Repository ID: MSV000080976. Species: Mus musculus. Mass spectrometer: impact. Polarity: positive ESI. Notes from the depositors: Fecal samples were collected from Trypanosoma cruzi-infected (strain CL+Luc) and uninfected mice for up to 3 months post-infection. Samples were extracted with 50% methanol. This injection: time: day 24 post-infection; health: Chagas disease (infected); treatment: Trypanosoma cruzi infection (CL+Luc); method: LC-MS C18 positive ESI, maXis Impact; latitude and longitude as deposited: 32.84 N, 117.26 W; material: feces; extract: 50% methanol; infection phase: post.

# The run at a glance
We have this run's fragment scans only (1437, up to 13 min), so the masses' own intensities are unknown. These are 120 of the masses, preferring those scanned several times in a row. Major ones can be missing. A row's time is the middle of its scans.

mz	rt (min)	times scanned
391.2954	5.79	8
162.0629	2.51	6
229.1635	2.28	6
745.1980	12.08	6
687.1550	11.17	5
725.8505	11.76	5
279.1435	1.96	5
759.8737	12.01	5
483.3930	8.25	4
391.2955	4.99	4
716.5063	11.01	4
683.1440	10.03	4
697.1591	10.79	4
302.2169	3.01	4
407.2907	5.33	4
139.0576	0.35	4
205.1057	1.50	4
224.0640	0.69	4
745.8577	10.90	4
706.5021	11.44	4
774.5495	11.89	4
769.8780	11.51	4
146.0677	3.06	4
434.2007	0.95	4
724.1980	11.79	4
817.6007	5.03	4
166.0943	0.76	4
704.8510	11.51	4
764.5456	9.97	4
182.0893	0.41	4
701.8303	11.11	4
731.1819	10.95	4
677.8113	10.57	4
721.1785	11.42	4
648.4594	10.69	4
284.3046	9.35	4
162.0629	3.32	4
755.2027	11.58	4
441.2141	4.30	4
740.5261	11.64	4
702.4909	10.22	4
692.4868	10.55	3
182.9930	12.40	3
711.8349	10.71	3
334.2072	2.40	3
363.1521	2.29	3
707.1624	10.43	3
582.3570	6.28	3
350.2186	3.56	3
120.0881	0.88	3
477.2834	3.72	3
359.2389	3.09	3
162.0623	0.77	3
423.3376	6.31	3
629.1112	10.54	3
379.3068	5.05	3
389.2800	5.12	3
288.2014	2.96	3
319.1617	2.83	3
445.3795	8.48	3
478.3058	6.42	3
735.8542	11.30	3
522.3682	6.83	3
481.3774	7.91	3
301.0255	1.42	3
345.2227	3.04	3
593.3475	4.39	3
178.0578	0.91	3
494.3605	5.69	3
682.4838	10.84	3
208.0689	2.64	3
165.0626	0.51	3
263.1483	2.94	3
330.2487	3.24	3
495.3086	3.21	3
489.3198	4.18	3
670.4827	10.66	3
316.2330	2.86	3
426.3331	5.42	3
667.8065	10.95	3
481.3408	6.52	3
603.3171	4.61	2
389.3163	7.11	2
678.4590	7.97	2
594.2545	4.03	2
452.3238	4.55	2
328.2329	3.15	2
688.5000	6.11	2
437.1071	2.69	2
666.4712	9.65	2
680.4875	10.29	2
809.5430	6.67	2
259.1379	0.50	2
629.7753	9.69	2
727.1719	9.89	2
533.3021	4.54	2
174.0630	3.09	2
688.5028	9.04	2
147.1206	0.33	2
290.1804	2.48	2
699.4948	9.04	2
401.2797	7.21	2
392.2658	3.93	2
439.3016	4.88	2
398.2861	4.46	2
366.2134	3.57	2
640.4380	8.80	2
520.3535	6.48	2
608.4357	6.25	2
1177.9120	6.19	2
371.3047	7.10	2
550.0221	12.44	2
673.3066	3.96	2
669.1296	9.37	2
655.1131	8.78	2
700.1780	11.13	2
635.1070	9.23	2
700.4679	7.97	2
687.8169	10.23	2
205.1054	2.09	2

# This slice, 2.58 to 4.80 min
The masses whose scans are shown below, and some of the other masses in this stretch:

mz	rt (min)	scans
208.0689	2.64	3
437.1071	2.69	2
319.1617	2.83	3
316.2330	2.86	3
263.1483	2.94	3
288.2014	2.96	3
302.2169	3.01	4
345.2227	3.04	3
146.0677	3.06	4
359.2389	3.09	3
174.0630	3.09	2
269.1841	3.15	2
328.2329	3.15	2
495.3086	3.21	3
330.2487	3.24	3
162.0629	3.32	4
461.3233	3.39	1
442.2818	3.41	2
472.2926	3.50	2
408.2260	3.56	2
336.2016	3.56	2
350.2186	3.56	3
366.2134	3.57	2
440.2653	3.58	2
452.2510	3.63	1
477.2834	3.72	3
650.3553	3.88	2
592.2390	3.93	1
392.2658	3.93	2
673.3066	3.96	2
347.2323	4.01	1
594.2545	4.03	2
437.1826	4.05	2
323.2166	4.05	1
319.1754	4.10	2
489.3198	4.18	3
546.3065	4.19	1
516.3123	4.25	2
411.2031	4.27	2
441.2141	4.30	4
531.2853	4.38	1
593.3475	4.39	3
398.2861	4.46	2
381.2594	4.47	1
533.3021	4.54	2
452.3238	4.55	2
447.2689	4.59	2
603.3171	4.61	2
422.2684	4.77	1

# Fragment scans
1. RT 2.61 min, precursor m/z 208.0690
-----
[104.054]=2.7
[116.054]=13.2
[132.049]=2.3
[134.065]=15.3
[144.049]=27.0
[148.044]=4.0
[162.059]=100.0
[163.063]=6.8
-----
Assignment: Formula only (level 4): ion C7H9F3N3O+; adduct uncertain.

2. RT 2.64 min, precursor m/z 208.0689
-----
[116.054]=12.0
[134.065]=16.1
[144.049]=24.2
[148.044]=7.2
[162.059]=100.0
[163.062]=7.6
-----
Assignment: Formula C7H8F3N3O ([M+H]+), rings plus double bonds: 4. No structure assigned.

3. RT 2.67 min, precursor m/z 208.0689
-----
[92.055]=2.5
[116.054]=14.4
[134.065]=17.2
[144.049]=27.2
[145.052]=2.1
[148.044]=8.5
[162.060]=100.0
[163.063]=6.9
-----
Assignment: Precursor ion composition C7H9F3N3O+; no structure assigned.

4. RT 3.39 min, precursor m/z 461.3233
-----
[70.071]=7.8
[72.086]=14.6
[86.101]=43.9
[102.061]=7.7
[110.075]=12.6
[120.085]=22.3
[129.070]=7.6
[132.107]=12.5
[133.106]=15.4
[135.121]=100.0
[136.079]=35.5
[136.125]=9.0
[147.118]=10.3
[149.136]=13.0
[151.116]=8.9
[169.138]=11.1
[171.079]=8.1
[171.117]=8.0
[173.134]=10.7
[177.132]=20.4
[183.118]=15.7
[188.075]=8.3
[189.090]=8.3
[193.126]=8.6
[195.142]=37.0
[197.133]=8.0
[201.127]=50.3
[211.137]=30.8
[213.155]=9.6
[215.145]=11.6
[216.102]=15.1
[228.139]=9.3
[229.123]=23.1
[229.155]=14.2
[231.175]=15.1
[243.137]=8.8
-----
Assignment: Low-mass fragments fit 173.134 C13H17+, 147.118 C11H15+. No formula scored well. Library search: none.

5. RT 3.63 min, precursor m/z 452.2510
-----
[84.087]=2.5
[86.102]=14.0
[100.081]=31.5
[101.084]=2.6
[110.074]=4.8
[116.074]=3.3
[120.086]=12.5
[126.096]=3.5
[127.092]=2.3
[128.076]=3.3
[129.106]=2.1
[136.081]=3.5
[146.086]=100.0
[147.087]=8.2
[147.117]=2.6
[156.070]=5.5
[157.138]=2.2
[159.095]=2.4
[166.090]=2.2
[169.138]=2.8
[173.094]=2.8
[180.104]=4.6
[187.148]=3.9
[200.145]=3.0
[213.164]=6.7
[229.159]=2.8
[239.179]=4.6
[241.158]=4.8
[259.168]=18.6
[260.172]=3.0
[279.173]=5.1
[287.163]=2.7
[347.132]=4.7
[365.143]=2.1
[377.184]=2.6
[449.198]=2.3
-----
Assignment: Ion formula probably C20H38NO10+. This spectrum alone may not be enough to confirm it. Some main peaks are unassigned, so the spectrum may be mixed.

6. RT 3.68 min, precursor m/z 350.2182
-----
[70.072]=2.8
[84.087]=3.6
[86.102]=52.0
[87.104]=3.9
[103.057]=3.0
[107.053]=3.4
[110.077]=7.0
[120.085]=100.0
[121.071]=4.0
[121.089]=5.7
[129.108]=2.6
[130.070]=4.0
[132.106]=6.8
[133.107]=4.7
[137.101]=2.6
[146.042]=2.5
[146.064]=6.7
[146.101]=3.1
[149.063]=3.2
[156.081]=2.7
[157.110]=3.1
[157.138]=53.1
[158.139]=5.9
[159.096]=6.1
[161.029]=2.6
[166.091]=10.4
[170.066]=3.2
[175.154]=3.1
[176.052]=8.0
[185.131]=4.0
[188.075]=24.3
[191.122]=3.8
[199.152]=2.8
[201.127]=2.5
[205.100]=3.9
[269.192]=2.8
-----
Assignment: Ion formula probably C20H32NO2S+. A better scan would help confirm this.
Peaks: 120.085 C5H14NS+; 130.070 C6H12NS+; 133.107 C7H17S+; 146.064 C6H12NOS+; 166.091 C6H16NO2S+; 188.075 C8H14NO2S+

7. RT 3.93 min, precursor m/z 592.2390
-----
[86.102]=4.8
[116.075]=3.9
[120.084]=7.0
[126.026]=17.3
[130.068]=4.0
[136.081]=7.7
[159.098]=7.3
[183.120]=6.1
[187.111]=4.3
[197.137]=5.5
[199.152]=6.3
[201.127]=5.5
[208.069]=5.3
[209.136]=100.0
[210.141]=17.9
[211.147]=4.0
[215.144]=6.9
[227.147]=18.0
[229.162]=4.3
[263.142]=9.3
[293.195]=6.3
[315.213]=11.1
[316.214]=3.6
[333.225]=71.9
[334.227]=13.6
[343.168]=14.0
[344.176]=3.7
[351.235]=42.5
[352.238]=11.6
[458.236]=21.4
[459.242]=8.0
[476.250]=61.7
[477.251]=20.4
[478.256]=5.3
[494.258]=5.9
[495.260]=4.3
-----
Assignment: Candidate ion formulas, none certain: C33H38NO7S+ 0.10. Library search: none.

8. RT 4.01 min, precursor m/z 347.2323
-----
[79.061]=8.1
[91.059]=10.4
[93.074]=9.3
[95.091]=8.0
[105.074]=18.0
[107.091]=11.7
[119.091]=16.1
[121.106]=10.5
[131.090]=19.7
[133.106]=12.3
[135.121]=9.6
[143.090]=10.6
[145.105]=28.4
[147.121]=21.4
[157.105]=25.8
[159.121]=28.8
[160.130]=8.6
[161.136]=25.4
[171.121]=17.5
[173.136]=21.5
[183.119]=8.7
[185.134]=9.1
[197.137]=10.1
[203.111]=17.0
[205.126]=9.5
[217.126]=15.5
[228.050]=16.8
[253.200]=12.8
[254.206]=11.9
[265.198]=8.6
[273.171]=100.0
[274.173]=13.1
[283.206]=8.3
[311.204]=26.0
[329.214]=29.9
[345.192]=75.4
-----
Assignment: Ion formula probably C20H31N2O3+. This spectrum alone may not be enough to confirm it. Some main peaks are unassigned, so the spectrum may be mixed.

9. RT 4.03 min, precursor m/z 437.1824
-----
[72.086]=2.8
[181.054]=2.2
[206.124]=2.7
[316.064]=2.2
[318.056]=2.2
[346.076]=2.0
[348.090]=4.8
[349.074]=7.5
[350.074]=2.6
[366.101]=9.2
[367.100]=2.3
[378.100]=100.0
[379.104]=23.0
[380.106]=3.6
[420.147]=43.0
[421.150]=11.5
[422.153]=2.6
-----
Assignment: Candidate ion formulas, none certain: C23H25N4O5+ 0.12. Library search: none.

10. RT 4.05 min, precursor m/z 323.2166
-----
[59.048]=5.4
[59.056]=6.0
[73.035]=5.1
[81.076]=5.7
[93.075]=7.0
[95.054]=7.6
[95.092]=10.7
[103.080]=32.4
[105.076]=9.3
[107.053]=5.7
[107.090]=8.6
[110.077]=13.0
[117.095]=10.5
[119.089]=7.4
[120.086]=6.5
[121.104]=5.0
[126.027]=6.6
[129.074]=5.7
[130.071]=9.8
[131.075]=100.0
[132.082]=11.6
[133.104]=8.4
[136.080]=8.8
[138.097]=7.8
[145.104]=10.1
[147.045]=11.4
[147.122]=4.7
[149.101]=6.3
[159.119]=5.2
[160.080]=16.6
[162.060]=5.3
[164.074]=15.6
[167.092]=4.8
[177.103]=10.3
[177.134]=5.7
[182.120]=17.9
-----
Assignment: Low-mass fragments fit 159.119 C12H15+, 132.082 C9H10N+. No formula scored well. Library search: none.

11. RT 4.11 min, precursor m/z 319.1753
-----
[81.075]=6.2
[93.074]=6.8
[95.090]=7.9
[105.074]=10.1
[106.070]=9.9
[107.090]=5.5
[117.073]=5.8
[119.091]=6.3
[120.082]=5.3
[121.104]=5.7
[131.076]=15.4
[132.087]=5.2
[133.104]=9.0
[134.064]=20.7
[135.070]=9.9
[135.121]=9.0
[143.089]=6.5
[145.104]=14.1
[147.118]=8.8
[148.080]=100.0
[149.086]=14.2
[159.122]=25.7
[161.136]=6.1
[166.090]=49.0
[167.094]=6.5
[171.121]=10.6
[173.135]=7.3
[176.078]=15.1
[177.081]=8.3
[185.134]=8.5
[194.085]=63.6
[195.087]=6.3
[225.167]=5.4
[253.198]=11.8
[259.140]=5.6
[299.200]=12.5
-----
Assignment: Low-mass fragments fit 147.118 C11H15+, 120.082 C8H10N+. No formula scored well. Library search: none.

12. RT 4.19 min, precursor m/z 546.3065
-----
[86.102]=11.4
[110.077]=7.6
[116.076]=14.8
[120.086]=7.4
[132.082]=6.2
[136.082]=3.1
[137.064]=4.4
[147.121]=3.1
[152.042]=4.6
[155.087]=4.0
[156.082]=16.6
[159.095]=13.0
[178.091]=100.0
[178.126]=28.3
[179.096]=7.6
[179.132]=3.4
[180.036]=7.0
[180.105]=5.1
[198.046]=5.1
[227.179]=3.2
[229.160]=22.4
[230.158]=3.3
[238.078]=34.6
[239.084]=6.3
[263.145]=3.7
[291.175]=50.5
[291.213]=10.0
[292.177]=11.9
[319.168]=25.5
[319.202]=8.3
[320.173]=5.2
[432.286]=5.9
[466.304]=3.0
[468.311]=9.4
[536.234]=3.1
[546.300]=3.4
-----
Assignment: Low-mass fragments fit 156.082 C11H10N+, 132.082 C9H10N+. No formula scored well. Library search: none.

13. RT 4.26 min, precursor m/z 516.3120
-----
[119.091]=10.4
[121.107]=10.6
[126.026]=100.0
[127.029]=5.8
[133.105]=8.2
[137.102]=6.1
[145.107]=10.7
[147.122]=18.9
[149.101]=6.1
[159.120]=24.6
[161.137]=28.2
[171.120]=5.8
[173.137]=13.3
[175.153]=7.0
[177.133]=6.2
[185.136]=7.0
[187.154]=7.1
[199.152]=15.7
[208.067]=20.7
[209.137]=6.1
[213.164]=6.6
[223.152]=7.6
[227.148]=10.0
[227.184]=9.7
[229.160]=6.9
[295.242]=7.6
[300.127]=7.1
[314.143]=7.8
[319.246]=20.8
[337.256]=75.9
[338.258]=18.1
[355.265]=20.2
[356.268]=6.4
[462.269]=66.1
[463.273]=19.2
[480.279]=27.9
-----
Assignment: Candidate ion formulas, none certain: C25H46N3O6S+ 0.09. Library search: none.

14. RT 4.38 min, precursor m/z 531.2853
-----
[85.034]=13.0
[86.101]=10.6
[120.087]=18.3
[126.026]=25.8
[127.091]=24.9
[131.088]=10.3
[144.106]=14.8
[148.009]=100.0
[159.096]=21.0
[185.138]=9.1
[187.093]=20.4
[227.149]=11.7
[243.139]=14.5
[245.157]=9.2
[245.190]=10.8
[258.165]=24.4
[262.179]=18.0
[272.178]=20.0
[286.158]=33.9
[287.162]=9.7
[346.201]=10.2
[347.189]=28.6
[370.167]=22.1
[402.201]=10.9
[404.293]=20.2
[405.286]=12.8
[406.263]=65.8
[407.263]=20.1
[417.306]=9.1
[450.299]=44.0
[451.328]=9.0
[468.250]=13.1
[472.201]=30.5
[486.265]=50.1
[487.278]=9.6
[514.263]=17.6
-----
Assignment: Neutral losses: CH3NO to 486.265. No formula scored well. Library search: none.

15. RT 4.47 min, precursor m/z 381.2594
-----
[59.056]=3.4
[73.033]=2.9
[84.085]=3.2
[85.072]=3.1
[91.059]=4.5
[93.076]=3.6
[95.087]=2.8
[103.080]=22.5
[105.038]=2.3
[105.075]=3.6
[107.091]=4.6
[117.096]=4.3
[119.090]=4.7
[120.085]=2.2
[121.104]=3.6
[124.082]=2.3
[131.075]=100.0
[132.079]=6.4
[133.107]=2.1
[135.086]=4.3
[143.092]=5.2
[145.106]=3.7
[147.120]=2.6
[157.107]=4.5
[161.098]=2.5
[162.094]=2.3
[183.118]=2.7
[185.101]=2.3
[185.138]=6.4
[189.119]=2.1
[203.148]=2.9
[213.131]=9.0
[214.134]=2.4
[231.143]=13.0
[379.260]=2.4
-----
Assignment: Candidate ion formulas, none certain: C21H37N2O2S+ 0.12. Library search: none.

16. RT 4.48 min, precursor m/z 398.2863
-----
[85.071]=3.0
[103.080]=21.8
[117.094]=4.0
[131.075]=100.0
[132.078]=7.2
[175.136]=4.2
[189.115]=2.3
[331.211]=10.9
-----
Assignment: Candidate ion formulas, none certain: C21H40N3O2S+ 0.10. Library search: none.

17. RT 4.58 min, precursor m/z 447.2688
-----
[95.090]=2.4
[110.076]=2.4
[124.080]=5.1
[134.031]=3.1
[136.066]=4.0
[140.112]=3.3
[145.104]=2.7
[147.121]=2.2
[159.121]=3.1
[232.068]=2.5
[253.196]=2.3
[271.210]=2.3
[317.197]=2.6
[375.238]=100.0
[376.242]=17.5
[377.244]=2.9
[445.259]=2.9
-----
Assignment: Candidate ion formulas, none certain: C25H39N2O3S+ 0.10. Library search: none.

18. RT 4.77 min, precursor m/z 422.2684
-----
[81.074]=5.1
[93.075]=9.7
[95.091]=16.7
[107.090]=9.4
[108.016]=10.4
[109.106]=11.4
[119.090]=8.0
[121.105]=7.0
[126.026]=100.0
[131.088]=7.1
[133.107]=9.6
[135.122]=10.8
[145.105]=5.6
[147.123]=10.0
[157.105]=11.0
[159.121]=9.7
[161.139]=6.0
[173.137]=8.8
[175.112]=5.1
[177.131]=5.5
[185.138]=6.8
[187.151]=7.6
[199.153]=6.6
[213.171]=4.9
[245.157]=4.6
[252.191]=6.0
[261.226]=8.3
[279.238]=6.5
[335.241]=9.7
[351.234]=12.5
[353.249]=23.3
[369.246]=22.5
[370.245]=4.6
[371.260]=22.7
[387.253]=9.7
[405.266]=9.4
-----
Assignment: Ion formula probably C22H41KNO4+. This ion alone may not settle the call. Some main peaks are unassigned, so the spectrum may be mixed.

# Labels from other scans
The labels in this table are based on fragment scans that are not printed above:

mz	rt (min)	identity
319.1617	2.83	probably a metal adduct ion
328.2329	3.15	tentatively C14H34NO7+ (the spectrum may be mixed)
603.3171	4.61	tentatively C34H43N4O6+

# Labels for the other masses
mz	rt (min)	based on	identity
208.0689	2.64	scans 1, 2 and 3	probably C7H8F3N3O [M+H]+
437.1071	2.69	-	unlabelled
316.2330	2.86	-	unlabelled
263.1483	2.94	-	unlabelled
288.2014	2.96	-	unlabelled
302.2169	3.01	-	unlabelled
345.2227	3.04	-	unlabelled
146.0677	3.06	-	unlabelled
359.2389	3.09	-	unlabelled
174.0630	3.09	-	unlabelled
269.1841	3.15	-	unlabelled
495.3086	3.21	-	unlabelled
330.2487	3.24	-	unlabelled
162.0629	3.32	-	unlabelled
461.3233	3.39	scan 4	unlabelled
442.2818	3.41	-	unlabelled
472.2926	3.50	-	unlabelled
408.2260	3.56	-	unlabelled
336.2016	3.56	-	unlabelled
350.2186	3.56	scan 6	tentatively C20H32NO2S+
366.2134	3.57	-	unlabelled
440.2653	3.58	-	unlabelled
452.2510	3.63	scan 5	tentatively C20H38NO10+ (the spectrum may be mixed)
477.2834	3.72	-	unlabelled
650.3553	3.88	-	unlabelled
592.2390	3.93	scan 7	unlabelled
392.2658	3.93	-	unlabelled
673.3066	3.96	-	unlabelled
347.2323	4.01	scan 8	tentatively C20H31N2O3+ (the spectrum may be mixed)
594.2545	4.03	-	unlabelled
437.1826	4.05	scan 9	unlabelled
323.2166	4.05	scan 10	unlabelled
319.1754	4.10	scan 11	unlabelled
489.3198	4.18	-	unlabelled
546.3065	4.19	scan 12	unlabelled
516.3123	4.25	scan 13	unlabelled
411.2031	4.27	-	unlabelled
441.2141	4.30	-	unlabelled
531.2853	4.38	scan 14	unlabelled
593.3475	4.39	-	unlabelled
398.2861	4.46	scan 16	unlabelled
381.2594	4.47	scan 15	unlabelled
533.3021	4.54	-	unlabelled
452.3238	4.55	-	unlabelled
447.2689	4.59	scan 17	unlabelled
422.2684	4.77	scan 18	tentatively C22H41KNO4+ (the spectrum may be mixed)